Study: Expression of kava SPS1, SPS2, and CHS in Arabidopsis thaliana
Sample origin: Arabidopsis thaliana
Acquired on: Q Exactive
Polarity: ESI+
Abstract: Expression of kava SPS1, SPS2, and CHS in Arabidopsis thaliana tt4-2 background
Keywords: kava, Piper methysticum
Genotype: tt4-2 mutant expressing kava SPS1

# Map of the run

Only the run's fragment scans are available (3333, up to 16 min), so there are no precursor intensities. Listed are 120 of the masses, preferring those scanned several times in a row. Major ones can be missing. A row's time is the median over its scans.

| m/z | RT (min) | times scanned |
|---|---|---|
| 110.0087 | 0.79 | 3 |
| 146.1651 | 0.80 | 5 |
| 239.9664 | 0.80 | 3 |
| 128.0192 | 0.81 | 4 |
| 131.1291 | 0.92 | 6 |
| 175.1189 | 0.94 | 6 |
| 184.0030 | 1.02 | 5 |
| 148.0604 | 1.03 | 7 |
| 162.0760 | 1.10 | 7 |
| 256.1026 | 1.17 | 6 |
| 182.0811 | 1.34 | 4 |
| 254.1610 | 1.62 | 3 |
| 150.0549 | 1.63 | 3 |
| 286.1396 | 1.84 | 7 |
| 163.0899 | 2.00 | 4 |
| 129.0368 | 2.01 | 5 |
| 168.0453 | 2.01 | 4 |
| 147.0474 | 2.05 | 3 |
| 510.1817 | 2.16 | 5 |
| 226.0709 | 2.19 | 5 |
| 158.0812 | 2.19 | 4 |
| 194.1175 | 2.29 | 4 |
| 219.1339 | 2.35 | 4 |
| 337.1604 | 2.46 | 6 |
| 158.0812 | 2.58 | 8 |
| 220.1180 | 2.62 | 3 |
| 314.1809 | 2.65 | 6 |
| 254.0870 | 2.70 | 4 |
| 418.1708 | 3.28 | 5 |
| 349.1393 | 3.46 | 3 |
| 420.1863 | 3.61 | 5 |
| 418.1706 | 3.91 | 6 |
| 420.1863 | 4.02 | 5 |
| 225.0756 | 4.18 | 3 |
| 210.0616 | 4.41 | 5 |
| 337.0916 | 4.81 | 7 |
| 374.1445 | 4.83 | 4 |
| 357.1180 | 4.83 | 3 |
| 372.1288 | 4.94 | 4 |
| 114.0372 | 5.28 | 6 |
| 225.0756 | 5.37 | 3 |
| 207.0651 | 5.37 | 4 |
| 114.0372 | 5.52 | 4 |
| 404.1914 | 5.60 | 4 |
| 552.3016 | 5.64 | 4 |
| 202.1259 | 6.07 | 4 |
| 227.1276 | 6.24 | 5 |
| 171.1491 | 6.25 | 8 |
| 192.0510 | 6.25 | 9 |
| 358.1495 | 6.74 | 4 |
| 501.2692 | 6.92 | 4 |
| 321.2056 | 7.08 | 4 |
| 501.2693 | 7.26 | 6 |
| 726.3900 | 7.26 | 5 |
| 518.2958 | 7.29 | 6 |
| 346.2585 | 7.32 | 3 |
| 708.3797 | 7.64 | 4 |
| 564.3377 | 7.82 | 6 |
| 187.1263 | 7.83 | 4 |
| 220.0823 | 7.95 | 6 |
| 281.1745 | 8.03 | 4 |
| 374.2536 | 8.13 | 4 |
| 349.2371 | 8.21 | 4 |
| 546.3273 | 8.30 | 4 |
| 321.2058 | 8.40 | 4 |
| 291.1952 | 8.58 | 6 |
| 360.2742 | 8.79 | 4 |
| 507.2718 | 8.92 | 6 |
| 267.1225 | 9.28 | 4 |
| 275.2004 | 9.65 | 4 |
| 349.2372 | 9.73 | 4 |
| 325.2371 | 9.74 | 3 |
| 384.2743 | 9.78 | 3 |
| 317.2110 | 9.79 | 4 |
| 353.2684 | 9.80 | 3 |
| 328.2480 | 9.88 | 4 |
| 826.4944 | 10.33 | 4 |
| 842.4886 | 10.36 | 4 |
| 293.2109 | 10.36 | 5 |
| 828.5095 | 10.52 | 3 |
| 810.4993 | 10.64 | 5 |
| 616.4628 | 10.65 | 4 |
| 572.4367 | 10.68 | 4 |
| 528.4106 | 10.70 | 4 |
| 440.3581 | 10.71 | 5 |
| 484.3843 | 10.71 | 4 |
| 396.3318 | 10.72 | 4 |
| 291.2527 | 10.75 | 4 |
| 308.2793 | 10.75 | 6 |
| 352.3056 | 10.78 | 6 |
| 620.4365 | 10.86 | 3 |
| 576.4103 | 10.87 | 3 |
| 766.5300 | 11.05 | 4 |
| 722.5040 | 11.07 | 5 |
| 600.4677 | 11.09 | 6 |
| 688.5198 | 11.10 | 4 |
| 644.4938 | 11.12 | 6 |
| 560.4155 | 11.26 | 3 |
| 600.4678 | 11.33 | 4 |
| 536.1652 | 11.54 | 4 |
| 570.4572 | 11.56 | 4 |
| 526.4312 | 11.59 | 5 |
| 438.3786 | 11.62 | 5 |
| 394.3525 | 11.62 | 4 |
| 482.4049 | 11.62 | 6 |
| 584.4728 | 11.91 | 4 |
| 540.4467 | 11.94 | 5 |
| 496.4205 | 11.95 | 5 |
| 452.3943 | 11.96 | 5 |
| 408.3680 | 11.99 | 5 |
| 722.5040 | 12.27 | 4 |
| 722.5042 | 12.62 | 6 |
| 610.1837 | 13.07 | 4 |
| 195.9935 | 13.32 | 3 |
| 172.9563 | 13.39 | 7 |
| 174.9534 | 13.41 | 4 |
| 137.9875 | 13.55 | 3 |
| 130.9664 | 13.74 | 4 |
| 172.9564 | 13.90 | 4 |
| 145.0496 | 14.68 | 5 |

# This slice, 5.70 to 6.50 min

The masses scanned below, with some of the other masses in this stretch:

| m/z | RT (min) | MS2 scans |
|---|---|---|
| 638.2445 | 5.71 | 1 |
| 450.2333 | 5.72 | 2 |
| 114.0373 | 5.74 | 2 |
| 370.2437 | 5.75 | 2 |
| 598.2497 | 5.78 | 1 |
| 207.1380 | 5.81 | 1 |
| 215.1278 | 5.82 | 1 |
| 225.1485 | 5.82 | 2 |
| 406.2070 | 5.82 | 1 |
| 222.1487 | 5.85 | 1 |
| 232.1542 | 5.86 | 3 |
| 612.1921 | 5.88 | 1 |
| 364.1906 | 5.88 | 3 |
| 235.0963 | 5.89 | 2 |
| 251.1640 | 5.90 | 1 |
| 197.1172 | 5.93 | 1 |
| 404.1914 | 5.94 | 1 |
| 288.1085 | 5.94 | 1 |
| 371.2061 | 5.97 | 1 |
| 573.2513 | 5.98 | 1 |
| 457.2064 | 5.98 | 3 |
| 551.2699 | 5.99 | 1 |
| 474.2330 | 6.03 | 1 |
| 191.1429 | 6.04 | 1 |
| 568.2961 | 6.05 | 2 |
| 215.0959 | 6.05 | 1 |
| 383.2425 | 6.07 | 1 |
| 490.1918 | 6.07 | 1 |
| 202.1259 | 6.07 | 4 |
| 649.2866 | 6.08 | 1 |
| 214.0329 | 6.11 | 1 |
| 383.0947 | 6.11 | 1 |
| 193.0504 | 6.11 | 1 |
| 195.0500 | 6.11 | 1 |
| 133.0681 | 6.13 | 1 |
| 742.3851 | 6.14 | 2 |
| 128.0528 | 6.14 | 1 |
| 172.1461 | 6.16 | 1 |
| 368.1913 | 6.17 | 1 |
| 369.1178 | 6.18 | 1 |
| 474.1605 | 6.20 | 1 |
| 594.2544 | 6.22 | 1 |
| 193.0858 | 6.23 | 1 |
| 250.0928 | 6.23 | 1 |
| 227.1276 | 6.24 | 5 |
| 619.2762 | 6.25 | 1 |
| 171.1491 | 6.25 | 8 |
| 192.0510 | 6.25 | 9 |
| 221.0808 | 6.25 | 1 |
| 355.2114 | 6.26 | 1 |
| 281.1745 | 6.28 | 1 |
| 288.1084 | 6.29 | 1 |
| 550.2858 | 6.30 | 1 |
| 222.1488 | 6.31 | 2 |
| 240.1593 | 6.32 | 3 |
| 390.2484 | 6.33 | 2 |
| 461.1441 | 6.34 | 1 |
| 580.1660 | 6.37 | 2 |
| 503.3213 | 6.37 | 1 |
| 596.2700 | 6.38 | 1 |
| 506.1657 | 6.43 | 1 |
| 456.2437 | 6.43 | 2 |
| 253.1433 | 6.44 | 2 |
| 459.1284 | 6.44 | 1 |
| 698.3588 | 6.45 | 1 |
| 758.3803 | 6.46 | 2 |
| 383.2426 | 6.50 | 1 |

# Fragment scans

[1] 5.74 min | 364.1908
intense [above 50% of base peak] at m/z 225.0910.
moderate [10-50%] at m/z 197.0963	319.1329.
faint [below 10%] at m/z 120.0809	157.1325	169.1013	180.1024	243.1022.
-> Composition C23H26NO3+; not identified further. (p = 0.96). Class: Benzene and substituted derivatives.
Peak assignments:
- m/z 319.1329 C21H19O3+
- m/z 225.0910 C15H13O2+
- m/z 197.0963 C14H13O+

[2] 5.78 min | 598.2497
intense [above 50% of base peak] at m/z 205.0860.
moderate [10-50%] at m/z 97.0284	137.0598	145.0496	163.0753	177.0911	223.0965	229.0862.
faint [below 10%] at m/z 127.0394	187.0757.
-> Likely formula C28H36O13 ([M+NH4]+, ion C28H40NO13+). (p = 0.77).
Peak assignments:
- m/z 229.0862 C14H13O3+
- m/z 223.0965 C12H15O4+
- m/z 205.0860 C12H13O3+
- m/z 187.0757 C12H11O2+
- m/z 177.0911 C11H13O2+
- m/z 163.0753 C10H11O2+
- m/z 145.0496 C6H9O4+
- m/z 137.0598 C8H9O2+
- m/z 127.0394 C6H7O3+
- m/z 97.0284 C5H5O2+

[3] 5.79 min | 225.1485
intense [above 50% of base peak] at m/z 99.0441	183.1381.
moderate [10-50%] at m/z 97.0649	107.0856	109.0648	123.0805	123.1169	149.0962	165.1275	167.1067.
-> Composition C13H21O3+; not identified further. (p = 1.00).
Peak assignments:
- m/z 183.1381 C11H19O2+
- m/z 167.1067 C10H15O2+
- m/z 165.1275 C11H17O+
- m/z 149.0962 C10H13O+
- m/z 123.1169 C9H15+
- m/z 123.0805 C8H11O+
- m/z 109.0648 C7H9O+
- m/z 107.0856 C8H11+
- m/z 99.0441 C5H7O2+
- m/z 97.0649 C6H9O+

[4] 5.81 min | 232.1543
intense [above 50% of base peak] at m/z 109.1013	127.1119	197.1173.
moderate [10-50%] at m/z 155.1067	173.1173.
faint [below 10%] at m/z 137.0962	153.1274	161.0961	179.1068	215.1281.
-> Composition C11H22NO4+; not identified further. (p = 1.00).
Peak assignments:
- m/z 197.1173 C11H17O3+
- m/z 179.1068 C11H15O2+
- m/z 173.1173 C9H17O3+
- m/z 161.0961 C11H13O+
- m/z 155.1067 C9H15O2+
- m/z 153.1274 C10H17O+
- m/z 127.1119 C8H15O+
- m/z 109.1013 C8H13+

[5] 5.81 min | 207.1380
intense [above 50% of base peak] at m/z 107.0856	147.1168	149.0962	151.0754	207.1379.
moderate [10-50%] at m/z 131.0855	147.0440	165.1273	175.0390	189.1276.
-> Composition C13H19O2+; not identified further. (p = 0.98).
Peak assignments:
- m/z 207.1379 C13H19O2+ precursor
- m/z 189.1276 C13H17O+
- m/z 165.1273 C11H17O+
- m/z 151.0754 C9H11O2+
- m/z 149.0962 C10H13O+
- m/z 147.1168 C11H15+
- m/z 131.0855 C10H11+
- m/z 107.0856 C8H11+

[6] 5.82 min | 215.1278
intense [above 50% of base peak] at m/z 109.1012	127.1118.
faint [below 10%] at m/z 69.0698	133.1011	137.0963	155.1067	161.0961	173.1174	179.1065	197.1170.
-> Likely formula C11H18O4 ([M+H]+, ion C11H19O4+). (p = 0.98).
Peak assignments:
- m/z 197.1170 C11H17O3+
- m/z 179.1065 C11H15O2+
- m/z 173.1174 C9H17O3+
- m/z 161.0961 C11H13O+
- m/z 155.1067 C9H15O2+
- m/z 137.0963 C9H13O+
- m/z 127.1118 C8H15O+
- m/z 109.1012 C8H13+

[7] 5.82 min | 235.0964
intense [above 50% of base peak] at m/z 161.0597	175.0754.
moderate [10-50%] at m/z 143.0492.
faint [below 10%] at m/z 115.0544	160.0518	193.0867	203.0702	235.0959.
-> Composition C13H15O4+; not identified further. (p = 1.00).
Peak assignments:
- m/z 235.0959 C13H15O4+ precursor
- m/z 203.0702 C12H11O3+
- m/z 175.0754 C11H11O2+
- m/z 161.0597 C10H9O2+
- m/z 143.0492 C10H7O+

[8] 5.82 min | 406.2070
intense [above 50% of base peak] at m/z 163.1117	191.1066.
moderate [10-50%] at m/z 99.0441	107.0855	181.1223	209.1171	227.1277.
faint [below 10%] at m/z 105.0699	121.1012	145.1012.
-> Likely formula C18H28O9 ([M+NH4]+, ion C18H32NO9+). (p = 0.99).
Peak assignments:
- m/z 227.1277 C12H19O4+
- m/z 209.1171 C12H17O3+
- m/z 191.1066 C12H15O2+
- m/z 181.1223 C11H17O2+
- m/z 163.1117 C11H15O+
- m/z 145.1012 C11H13+
- m/z 121.1012 C9H13+
- m/z 107.0855 C8H11+
- m/z 105.0699 C8H9+
- m/z 99.0441 C5H7O2+
Chance of each structure for C18H28O9 [M+NH4]+:
- 12:4+3O fatty acyl hexoside, O=C(O)CC1CCC(=O)C1CC=CCCOC1OC(CO)C(O)C(O)C1O (0.06)
- CC=CC(CC1C(=O)CCC1CC(=O)O)OC1OC(CO)C(O)C(O)C1O (0.05)
- none of these (0.89)

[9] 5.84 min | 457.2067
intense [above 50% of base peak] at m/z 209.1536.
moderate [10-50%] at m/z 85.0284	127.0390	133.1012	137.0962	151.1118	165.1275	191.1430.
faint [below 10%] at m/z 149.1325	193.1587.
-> Composition C22H33O10+; not identified further. (p = 1.00). Class: Fatty Acyls.
Peak assignments:
- m/z 209.1536 C13H21O2+
- m/z 193.1587 C13H21O+
- m/z 191.1430 C13H19O+
- m/z 165.1275 C11H17O+
- m/z 151.1118 C10H15O+
- m/z 149.1325 C11H17+
- m/z 137.0962 C9H13O+
- m/z 133.1012 C10H13+
- m/z 127.0390 C6H7O3+
- m/z 85.0284 C4H5O2+

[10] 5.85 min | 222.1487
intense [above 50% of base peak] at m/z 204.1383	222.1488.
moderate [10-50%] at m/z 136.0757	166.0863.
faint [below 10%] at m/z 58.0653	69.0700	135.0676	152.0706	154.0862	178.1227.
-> Composition C13H20NO2+; not identified further. (p = 1.00).
Peak assignments:
- m/z 222.1488 C13H20NO2+ precursor
- m/z 204.1383 C13H18NO+
- m/z 166.0863 C9H12NO2+
- m/z 154.0862 C8H12NO2+
- m/z 136.0757 C8H10NO+
- m/z 69.0700 C5H9+

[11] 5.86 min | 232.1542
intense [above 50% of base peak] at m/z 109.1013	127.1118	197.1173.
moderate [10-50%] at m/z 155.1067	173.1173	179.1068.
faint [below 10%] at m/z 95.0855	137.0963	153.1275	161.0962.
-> Comes out with scan 6, and the two masses fit one molecule, C11H18O4, as [M+H]+ there and [M+NH4]+ here. The ion is then C11H22NO4+.
Peak assignments:
- m/z 197.1173 C11H17O3+
- m/z 179.1068 C11H15O2+
- m/z 173.1173 C9H17O3+
- m/z 161.0962 C11H13O+
- m/z 155.1067 C9H15O2+
- m/z 153.1275 C10H17O+
- m/z 127.1118 C8H15O+
- m/z 109.1013 C8H13+

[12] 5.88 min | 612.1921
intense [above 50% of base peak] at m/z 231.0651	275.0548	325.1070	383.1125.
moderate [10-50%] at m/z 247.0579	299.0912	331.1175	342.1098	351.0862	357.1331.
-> Likely formula C27H30O15 ([M+NH4]+, ion C27H34NO15+). (p = 0.92).
Peak assignments:
- m/z 383.1125 C21H19O7+
- m/z 357.1331 C20H21O6+
- m/z 342.1098 C19H18O6+•
- m/z 331.1175 C18H19O6+
- m/z 325.1070 C19H17O5+
- m/z 299.0912 C17H15O5+
- m/z 275.0548 C14H11O6+
- m/z 231.0651 C13H11O4+

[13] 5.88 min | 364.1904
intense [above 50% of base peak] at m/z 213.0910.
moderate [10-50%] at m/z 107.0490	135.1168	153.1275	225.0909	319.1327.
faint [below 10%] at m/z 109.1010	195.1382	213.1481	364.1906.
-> Composition C23H26NO3+; not identified further. (p = 0.97). Class: Benzene and substituted derivatives.
Peak assignments:
- m/z 364.1906 C23H26NO3+ precursor
- m/z 319.1327 C21H19O3+
- m/z 225.0909 C15H13O2+
- m/z 213.0910 C14H13O2+
- m/z 195.1382 C12H19O2+
- m/z 153.1275 C10H17O+
- m/z 135.1168 C10H15+
- m/z 107.0490 C7H7O+

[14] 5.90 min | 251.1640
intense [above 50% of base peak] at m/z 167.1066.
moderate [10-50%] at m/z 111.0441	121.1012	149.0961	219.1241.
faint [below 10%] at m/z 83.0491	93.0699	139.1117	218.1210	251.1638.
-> Likely formula C15H22O3 ([M+H]+, ion C15H23O3+). (p = 0.82).
Peak assignments:
- m/z 251.1638 C15H23O3+ precursor
- m/z 167.1066 C10H15O2+
- m/z 149.0961 C10H13O+
- m/z 121.1012 C9H13+
- m/z 111.0441 C6H7O2+

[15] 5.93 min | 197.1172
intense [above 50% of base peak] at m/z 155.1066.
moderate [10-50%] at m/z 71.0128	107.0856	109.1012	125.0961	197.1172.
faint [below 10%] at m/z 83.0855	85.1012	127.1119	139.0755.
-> Composition C11H17O3+; not identified further. (p = 1.00).
Peak assignments:
- m/z 197.1172 C11H17O3+ precursor
- m/z 155.1066 C9H15O2+
- m/z 139.0755 C8H11O2+
- m/z 127.1119 C8H15O+
- m/z 125.0961 C8H13O+
- m/z 109.1012 C8H13+
- m/z 107.0856 C8H11+
- m/z 85.1012 C6H13+
- m/z 83.0855 C6H11+
- m/z 71.0128 C3H3O2+

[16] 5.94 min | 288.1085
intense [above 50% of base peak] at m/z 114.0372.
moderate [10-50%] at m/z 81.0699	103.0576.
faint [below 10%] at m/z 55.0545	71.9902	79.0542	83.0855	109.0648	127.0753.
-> Ion formula probably C13H22NO2S2+. (p = 0.66).
Peak assignments:
- m/z 114.0372 C5H8NS+
- m/z 109.0648 C7H9O+
- m/z 103.0576 C5H11S+
- m/z 81.0699 C6H9+
- m/z 71.9902 C2H2NS+
- m/z 55.0545 C4H7+

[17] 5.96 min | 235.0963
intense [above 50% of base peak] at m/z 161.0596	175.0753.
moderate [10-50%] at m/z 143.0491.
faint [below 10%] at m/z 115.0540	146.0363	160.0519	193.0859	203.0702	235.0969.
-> Composition C13H15O4+; not identified further. (p = 1.00).
Peak assignments:
- m/z 235.0969 C13H15O4+ precursor
- m/z 175.0753 C11H11O2+
- m/z 161.0596 C10H9O2+
- m/z 143.0491 C10H7O+

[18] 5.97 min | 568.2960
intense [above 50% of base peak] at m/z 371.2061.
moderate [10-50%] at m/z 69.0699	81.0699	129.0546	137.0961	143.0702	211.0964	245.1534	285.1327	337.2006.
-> Likely formula C25H42O13 ([M+NH4]+, ion C25H46NO13+). (p = 0.98).
Peak assignments:
- m/z 371.2061 C19H31O7+
- m/z 285.1327 C14H21O6+
- m/z 245.1534 C16H21O2+
- m/z 211.0964 C11H15O4+
- m/z 143.0702 C7H11O3+
- m/z 137.0961 C9H13O+
- m/z 129.0546 C6H9O3+
- m/z 81.0699 C6H9+
- m/z 69.0699 C5H9+

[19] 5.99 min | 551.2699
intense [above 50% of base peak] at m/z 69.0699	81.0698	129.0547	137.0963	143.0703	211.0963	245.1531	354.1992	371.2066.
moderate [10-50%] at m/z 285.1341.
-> Elutes with scan 18, and the two masses fit one molecule, C25H42O13, as [M+NH4]+ there and [M+H]+ here. That would make the ion C25H43O13+.
Peak assignments:
- m/z 371.2066 C19H31O7+
- m/z 285.1341 C14H21O6+
- m/z 245.1531 C16H21O2+
- m/z 211.0963 C11H15O4+
- m/z 143.0703 C7H11O3+
- m/z 137.0963 C9H13O+
- m/z 129.0547 C6H9O3+
- m/z 81.0698 C6H9+
- m/z 69.0699 C5H9+

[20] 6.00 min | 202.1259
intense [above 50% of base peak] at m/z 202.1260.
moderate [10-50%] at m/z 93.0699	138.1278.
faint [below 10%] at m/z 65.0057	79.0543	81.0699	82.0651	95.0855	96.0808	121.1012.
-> Level 2: 9-methanesulfinylnonanenitrile | C10H19NOS | [M+H]+ | CS(=O)CCCCCCCCC#N. Compound class: Sulfoxides.
Peak assignments:
- m/z 202.1260 C10H20NOS+ precursor
- m/z 138.1278 C9H16N+ (piece *CCCCCCCCC#N)
- m/z 121.1012 C9H13+
- m/z 96.0808 C6H10N+ (piece *CCCCCC#N)
- m/z 95.0855 C7H11+
- m/z 93.0699 C7H9+
- m/z 82.0651 C5H8N+ (piece *CCCCC#N)
- m/z 81.0699 C6H9+
- m/z 79.0543 C6H7+

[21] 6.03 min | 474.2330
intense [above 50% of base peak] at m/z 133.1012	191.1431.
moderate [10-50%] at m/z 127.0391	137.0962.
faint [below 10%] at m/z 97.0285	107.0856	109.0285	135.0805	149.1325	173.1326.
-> Likely formula C22H32O10 ([M+NH4]+, ion C22H36NO10+). (p = 0.99). Class: Fatty Acyls.
Peak assignments:
- m/z 191.1431 C13H19O+
- m/z 173.1326 C13H17+
- m/z 149.1325 C11H17+
- m/z 137.0962 C9H13O+
- m/z 133.1012 C10H13+
- m/z 127.0391 C6H7O3+
- m/z 107.0856 C8H11+
- m/z 97.0285 C5H5O2+
Chance of each structure for C22H32O10 [M+NH4]+:
- CC1=CC(=O)CC(C)(C)C1C=CC(C)OC1OC(COC(=O)CC(=O)O)C(O)C(O)C1O (in silico) (0.18)
- none of these (0.82)

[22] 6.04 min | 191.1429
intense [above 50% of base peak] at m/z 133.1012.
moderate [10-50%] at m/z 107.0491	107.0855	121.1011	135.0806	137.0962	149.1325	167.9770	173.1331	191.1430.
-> Composition C13H19O+; not identified further. May be an in-source fragment. (p = 1.00).
Peak assignments:
- m/z 191.1430 C13H19O+ precursor
- m/z 173.1331 C13H17+
- m/z 149.1325 C11H17+
- m/z 137.0962 C9H13O+
- m/z 135.0806 C9H11O+
- m/z 133.1012 C10H13+
- m/z 121.1011 C9H13+
- m/z 107.0855 C8H11+
- m/z 107.0491 C7H7O+

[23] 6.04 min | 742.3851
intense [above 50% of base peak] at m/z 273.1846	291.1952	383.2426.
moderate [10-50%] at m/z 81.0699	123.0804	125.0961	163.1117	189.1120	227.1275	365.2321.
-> Likely formula C33H56O17 ([M+NH4]+, ion C33H60NO17+). (p = 0.95).
Peak assignments:
- m/z 383.2426 C21H35O6+
- m/z 365.2321 C21H33O5+
- m/z 291.1952 C18H27O3+
- m/z 273.1846 C18H25O2+
- m/z 227.1275 C12H19O4+
- m/z 189.1120 C9H17O4+
- m/z 163.1117 C11H15O+
- m/z 125.0961 C8H13O+
- m/z 123.0804 C8H11O+
- m/z 81.0699 C6H9+

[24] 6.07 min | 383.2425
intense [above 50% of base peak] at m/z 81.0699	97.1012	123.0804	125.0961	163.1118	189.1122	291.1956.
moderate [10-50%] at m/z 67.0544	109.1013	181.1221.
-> Composition C21H35O6+; not identified further. (p = 1.00).
Peak assignments:
- m/z 291.1956 C18H27O3+
- m/z 189.1122 C9H17O4+
- m/z 181.1221 C11H17O2+
- m/z 163.1118 C11H15O+
- m/z 125.0961 C8H13O+
- m/z 123.0804 C8H11O+
- m/z 109.1013 C8H13+
- m/z 97.1012 C7H13+
- m/z 81.0699 C6H9+
- m/z 67.0544 C5H7+

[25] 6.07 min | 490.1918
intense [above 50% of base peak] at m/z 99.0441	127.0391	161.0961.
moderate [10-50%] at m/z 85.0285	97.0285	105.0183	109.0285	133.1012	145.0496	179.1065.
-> Likely formula C21H28O12 ([M+NH4]+, ion C21H32NO12+). (p = 0.98).
Peak assignments:
- m/z 179.1065 C11H15O2+
- m/z 161.0961 C11H13O+
- m/z 145.0496 C6H9O4+
- m/z 133.1012 C10H13+
- m/z 127.0391 C6H7O3+
- m/z 109.0285 C6H5O2+
- m/z 105.0183 C3H5O4+
- m/z 99.0441 C5H7O2+
- m/z 97.0285 C5H5O2+
- m/z 85.0285 C4H5O2+

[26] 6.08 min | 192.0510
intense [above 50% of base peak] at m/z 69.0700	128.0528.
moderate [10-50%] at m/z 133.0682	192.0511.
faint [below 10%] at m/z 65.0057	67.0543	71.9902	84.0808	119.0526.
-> Composition C7H14NOS2+; not identified further. (p = 1.00). Class: Sulfoxides.
Peak assignments:
- m/z 192.0511 C7H14NOS2+ precursor
- m/z 133.0682 C6H13OS+
- m/z 128.0528 C6H10NS+
- m/z 69.0700 C5H9+

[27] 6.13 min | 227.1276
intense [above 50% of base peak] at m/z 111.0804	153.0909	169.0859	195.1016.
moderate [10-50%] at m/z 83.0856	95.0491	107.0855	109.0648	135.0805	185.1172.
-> Likely formula C12H18O4 ([M+H]+, ion C12H19O4+). (p = 0.96). Class: Keto acids and derivatives.
Peak assignments:
- m/z 195.1016 C11H15O3+
- m/z 185.1172 C10H17O3+
- m/z 169.0859 C9H13O3+
- m/z 153.0909 C9H13O2+
- m/z 135.0805 C9H11O+
- m/z 111.0804 C7H11O+
- m/z 109.0648 C7H9O+
- m/z 107.0855 C8H11+
- m/z 95.0491 C6H7O+
- m/z 83.0856 C6H11+

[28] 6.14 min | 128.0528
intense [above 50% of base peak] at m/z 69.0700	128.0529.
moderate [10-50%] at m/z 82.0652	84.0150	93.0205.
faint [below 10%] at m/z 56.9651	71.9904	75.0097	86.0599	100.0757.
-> Composition C6H10NS+; not identified further. (p = 0.99). Class: Isothiocyanates. May be an in-source fragment.
Peak assignments:
- m/z 128.0529 C6H10NS+ precursor
- m/z 82.0652 C5H8N+
- m/z 71.9904 C2H2NS+
- m/z 69.0700 C5H9+

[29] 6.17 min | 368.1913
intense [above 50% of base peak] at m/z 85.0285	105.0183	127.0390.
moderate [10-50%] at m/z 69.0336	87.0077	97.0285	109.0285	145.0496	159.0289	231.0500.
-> Likely formula C15H26O9 ([M+NH4]+, ion C15H30NO9+). (p = 1.00). Class: Fatty Acyls.
Peak assignments:
- m/z 159.0289 C6H7O5+
- m/z 145.0496 C6H9O4+
- m/z 127.0390 C6H7O3+
- m/z 109.0285 C6H5O2+
- m/z 105.0183 C3H5O4+
- m/z 97.0285 C5H5O2+
- m/z 87.0077 C3H3O3+
- m/z 85.0285 C4H5O2+
- m/z 69.0336 C4H5O+
Chance of each structure for C15H26O9 [M+NH4]+:
- CCCCCCOC1OC(COC(=O)CC(=O)O)C(O)C(O)C1O (in silico) (0.18)
- none of these (0.82)

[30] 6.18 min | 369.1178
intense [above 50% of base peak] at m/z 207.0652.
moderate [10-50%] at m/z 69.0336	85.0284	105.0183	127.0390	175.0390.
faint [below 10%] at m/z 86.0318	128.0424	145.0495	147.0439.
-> Composition C17H21O9+; not identified further. (p = 0.99).
Peak assignments:
- m/z 207.0652 C11H11O4+
- m/z 175.0390 C10H7O3+
- m/z 147.0439 C9H7O2+
- m/z 145.0495 C6H9O4+
- m/z 127.0390 C6H7O3+
- m/z 105.0183 C3H5O4+
- m/z 85.0284 C4H5O2+
- m/z 69.0336 C4H5O+
Chance of each structure for C17H22O10 [M+H-H2O]+:
- Sinapic acid O-glucoside, COc1cc(C=CC(=O)O)cc(OC)c1OC1OC(CO)C(O)C(O)C1O (0.17)
- Sinapoylhexoside, COc1cc(C=CC(=O)OC2OC(CO)C(O)C(O)C2O)cc(OC)c1O (0.13)
- COc1cc(C=CC(=O)OCC(O)C(O)C(O)C(O)C=O)cc(OC)c1O (0.05)
- COc1cc(C=CC(=O)OC2C(O)C(O)OC(CO)C2O)cc(OC)c1O (0.04)
- none of these (0.61)

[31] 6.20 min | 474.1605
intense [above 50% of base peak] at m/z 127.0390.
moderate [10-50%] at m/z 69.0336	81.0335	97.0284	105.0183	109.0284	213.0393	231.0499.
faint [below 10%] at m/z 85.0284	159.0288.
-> Likely formula C20H24O12 ([M+NH4]+, ion C20H28NO12+). (p = 0.99).
Peak assignments:
- m/z 231.0499 C9H11O7+
- m/z 213.0393 C9H9O6+
- m/z 159.0288 C6H7O5+
- m/z 127.0390 C6H7O3+
- m/z 109.0284 C6H5O2+
- m/z 105.0183 C3H5O4+
- m/z 97.0284 C5H5O2+
- m/z 85.0284 C4H5O2+
- m/z 81.0335 C5H5O+
- m/z 69.0336 C4H5O+

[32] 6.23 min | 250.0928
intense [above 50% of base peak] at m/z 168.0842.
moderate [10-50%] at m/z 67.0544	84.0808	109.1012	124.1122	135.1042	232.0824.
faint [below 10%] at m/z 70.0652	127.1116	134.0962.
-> Likely formula C10H19NO2S2 ([M+H]+, ion C10H20NO2S2+). (p = 0.81).
Peak assignments:
- m/z 232.0824 C10H18NOS2+
- m/z 168.0842 C9H14NS+
- m/z 135.1042 C9H13N+•
- m/z 134.0962 C9H12N+
- m/z 127.1116 C8H15O+
- m/z 124.1122 C8H14N+
- m/z 109.1012 C8H13+
- m/z 84.0808 C5H10N+
- m/z 70.0652 C4H8N+
- m/z 67.0544 C5H7+

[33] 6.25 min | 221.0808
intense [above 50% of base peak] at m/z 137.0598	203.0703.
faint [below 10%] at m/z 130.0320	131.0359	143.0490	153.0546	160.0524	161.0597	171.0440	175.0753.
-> [M+H]+ of C12H12O4; probably Feruperic acid, COc1cc(C=CC=CC(=O)O)ccc1O or a near isomer. (p = 0.70).
Peak assignments:
- m/z 203.0703 C12H11O3+
- m/z 175.0753 C11H11O2+
- m/z 171.0440 C11H7O2+
- m/z 161.0597 C10H9O2+
- m/z 153.0546 C8H9O3+
- m/z 143.0490 C10H7O+
- m/z 137.0598 C8H9O2+
Chance of each structure for C12H12O4 [M+H]+:
- Feruperic acid, COc1cc(C=CC=CC(=O)O)ccc1O (0.42)
- none of these (0.58)

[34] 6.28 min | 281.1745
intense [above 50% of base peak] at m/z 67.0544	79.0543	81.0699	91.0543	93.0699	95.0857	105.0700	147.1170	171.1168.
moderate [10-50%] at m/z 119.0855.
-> Composition C16H25O4+; not identified further. (p = 1.00).
Peak assignments:
- m/z 171.1168 C13H15+
- m/z 147.1170 C11H15+
- m/z 119.0855 C9H11+
- m/z 105.0700 C8H9+
- m/z 95.0857 C7H11+
- m/z 93.0699 C7H9+
- m/z 91.0543 C7H7+
- m/z 81.0699 C6H9+
- m/z 79.0543 C6H7+
- m/z 67.0544 C5H7+

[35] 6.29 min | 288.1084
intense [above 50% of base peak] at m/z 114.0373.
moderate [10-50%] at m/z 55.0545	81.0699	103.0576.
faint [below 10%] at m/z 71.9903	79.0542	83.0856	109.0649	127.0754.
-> Ion formula probably C13H22NO2S2+. (p = 0.66).
Peak assignments:
- m/z 114.0373 C5H8NS+
- m/z 109.0649 C7H9O+
- m/z 103.0576 C5H11S+
- m/z 81.0699 C6H9+
- m/z 71.9903 C2H2NS+
- m/z 55.0545 C4H7+

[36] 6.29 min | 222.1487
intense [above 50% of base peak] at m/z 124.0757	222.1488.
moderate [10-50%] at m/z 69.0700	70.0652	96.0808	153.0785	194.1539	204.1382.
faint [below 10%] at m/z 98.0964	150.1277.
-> Composition C13H20NO2+; not identified further. (p = 0.98).
Peak assignments:
- m/z 222.1488 C13H20NO2+ precursor
- m/z 204.1382 C13H18NO+
- m/z 194.1539 C12H20NO+
- m/z 153.0785 C8H11NO2+•
- m/z 150.1277 C10H16N+
- m/z 124.0757 C7H10NO+
- m/z 98.0964 C6H12N+
- m/z 96.0808 C6H10N+
- m/z 70.0652 C4H8N+
- m/z 69.0700 C5H9+

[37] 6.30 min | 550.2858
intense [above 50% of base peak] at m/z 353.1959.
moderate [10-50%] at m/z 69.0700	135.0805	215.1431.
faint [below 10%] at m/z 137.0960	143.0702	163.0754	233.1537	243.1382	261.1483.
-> Likely formula C25H40O12 ([M+NH4]+, ion C25H44NO12+). (p = 0.97).
Peak assignments:
- m/z 353.1959 C19H29O6+
- m/z 261.1483 C16H21O3+
- m/z 243.1382 C16H19O2+
- m/z 233.1537 C15H21O2+
- m/z 215.1431 C15H19O+
- m/z 163.0754 C10H11O2+
- m/z 143.0702 C7H11O3+
- m/z 137.0960 C9H13O+
- m/z 135.0805 C9H11O+
- m/z 69.0700 C5H9+

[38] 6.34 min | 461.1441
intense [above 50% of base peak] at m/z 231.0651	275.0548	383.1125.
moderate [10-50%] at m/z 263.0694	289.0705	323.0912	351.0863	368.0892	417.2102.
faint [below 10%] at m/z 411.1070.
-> Likely formula C23H24O10 ([M+H]+, ion C23H25O10+). (p = 0.98). Class: Aryltetralin lignans.
Peak assignments:
- m/z 411.1070 C22H19O8+
- m/z 383.1125 C21H19O7+
- m/z 368.0892 C20H16O7+•
- m/z 351.0863 C20H15O6+
- m/z 323.0912 C19H15O5+
- m/z 289.0705 C15H13O6+
- m/z 275.0548 C14H11O6+
- m/z 231.0651 C13H11O4+
Chance of each structure for C23H24O10 [M+H]+:
- COC(=O)C1C(C(=O)O)=Cc2cc(OC)c(O)c(OC)c2C1c1cc(OC)c(O)c(OC)c1 (in silico) (0.11)
- none of these (0.89)

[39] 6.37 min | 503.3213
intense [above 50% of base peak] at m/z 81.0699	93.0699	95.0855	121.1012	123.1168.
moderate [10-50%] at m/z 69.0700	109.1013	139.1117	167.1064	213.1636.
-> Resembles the [M+H]+ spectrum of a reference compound (C=C1C(OC2OC(CO)C(O)C(O)C2O)CC2C(C)(C)C(O)CCC2(C)C1CCC(C)=CCO, m/z 485.3109); the precursor differs by +H2O. Ion formula C26H47O9+. The formula is firmer than the structure.
Peak assignments:
- m/z 213.1636 C16H21+
- m/z 139.1117 C9H15O+
- m/z 123.1168 C9H15+
- m/z 121.1012 C9H13+
- m/z 109.1013 C8H13+
- m/z 95.0855 C7H11+
- m/z 93.0699 C7H9+
- m/z 81.0699 C6H9+
- m/z 69.0700 C5H9+

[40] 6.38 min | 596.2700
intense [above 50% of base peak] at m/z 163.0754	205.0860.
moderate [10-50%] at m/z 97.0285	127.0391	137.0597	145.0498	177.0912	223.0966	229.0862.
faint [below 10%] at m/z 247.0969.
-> Likely formula C29H38O12 ([M+NH4]+, ion C29H42NO12+). (p = 0.82).
Peak assignments:
- m/z 247.0969 C14H15O4+
- m/z 229.0862 C14H13O3+
- m/z 223.0966 C12H15O4+
- m/z 205.0860 C12H13O3+
- m/z 177.0912 C11H13O2+
- m/z 163.0754 C10H11O2+
- m/z 145.0498 C6H9O4+
- m/z 137.0597 C8H9O2+
- m/z 127.0391 C6H7O3+
- m/z 97.0285 C5H5O2+

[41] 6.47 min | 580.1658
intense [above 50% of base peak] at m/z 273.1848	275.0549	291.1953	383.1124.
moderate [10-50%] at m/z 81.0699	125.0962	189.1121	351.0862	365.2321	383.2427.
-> Level 4: C26H30NO14+.
Peak assignments:
- m/z 383.1124 C21H19O7+
- m/z 351.0862 C20H15O6+
- m/z 275.0549 C14H11O6+
- m/z 273.1848 C18H25O2+
- m/z 189.1121 C9H17O4+
- m/z 125.0962 C8H13O+
- m/z 81.0699 C6H9+

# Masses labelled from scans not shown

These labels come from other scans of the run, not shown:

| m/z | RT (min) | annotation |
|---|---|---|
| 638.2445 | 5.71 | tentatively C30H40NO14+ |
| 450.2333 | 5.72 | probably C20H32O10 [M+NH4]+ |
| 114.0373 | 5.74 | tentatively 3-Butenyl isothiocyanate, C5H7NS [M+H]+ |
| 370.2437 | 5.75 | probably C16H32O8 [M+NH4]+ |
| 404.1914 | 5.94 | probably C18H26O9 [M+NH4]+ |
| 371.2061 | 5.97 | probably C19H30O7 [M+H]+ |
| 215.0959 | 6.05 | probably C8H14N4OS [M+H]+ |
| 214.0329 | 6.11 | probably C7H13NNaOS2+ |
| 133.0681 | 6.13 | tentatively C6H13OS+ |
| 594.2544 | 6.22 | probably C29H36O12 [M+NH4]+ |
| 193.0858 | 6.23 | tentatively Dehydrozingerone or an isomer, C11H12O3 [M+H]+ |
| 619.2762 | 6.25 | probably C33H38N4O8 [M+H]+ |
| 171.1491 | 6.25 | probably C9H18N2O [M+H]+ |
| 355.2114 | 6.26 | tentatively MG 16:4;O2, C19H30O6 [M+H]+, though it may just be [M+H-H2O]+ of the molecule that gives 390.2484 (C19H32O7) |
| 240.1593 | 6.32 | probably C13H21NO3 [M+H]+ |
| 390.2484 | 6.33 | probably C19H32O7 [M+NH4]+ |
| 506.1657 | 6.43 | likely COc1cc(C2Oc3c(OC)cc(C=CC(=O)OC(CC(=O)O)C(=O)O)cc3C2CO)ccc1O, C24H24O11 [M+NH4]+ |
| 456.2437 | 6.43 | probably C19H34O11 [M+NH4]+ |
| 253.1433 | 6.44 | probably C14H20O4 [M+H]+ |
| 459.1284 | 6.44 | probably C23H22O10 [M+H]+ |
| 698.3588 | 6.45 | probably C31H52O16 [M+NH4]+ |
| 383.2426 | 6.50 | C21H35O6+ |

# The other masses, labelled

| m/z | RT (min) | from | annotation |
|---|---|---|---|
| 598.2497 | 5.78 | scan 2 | probably C28H36O13 [M+NH4]+ |
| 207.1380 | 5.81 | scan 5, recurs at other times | C13H19O2+ (perhaps background, or a peak's tail) |
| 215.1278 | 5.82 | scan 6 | probably C11H18O4 [M+H]+ |
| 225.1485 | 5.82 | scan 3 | C13H21O3+ |
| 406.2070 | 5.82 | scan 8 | probably C18H28O9 [M+NH4]+ |
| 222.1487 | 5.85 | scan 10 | C13H20NO2+ |
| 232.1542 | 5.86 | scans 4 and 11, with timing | probably [M+NH4]+ of the molecule that gives 215.1278 (C11H18O4) |
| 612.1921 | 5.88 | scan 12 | probably C27H30O15 [M+NH4]+ |
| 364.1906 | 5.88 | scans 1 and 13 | C23H26NO3+ |
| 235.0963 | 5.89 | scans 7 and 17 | C13H15O4+ |
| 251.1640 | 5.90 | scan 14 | probably C15H22O3 [M+H]+ |
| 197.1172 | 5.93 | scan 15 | C11H17O3+ |
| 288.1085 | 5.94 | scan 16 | tentatively C13H22NO2S2+ |
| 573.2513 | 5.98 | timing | probably [M+Na]+ of the molecule that gives 568.2961 (C25H42O13) |
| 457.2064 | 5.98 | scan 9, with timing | probably [M+H]+ of the molecule that gives 474.2330 (C22H32O10) |
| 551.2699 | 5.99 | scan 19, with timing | probably [M+H]+ of the molecule that gives 568.2961 (C25H42O13) |
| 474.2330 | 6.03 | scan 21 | probably C22H32O10 [M+NH4]+ |
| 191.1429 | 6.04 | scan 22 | C13H19O+ |
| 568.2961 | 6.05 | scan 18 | probably C25H42O13 [M+NH4]+ |
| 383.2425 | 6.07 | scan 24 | C21H35O6+ |
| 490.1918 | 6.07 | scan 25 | probably C21H28O12 [M+NH4]+ |
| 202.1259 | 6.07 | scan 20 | putatively 9-methanesulfinylnonanenitrile, C10H19NOS [M+H]+ |
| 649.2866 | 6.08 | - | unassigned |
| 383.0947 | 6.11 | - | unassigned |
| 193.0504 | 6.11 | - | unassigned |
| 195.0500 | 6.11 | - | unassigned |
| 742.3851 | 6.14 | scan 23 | probably C33H56O17 [M+NH4]+ |
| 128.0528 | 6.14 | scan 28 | C6H10NS+ |
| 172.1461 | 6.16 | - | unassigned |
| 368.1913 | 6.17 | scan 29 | probably C15H26O9 [M+NH4]+ |
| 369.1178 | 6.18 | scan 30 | C17H21O9+ |
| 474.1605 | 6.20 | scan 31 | probably C20H24O12 [M+NH4]+ |
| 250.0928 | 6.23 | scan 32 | probably C10H19NO2S2 [M+H]+ |
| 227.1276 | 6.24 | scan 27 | probably C12H18O4 [M+H]+ |
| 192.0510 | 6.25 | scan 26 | C7H14NOS2+ |
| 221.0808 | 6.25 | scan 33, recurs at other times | likely Feruperic acid or an isomer, C12H12O4 [M+H]+ (perhaps background, or a peak's tail) |
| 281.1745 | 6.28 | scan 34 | C16H25O4+ |
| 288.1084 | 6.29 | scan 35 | tentatively C13H22NO2S2+ |
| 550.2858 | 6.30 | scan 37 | probably C25H40O12 [M+NH4]+ |
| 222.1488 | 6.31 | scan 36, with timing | probably [M+H-H2O]+ of the molecule that gives 240.1593 (C13H21NO3) |
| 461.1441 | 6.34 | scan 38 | probably C23H24O10 [M+H]+ |
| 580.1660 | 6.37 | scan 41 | C26H30NO14+ |
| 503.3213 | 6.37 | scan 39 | C26H47O9+ |
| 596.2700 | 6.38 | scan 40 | probably C29H38O12 [M+NH4]+ |
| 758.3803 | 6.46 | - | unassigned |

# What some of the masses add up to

- At 5.82 min, 2 masses probably come from one molecule, C11H18O4: 215.1278 [M+H]+ and 232.1542 [M+NH4]+.
- At 6.03 min, 2 masses probably come from one molecule, C22H32O10: 474.2330 [M+NH4]+ and 457.2064 [M+H]+.
- At 6.05 min, 3 masses probably come from one molecule, C25H42O13: 568.2961 [M+NH4]+, 551.2699 [M+H]+ and 573.2513 [M+Na]+.
- At 6.32 min, 2 masses probably come from one molecule, C13H21NO3: 240.1593 [M+H]+ and 222.1488 [M+H-H2O]+.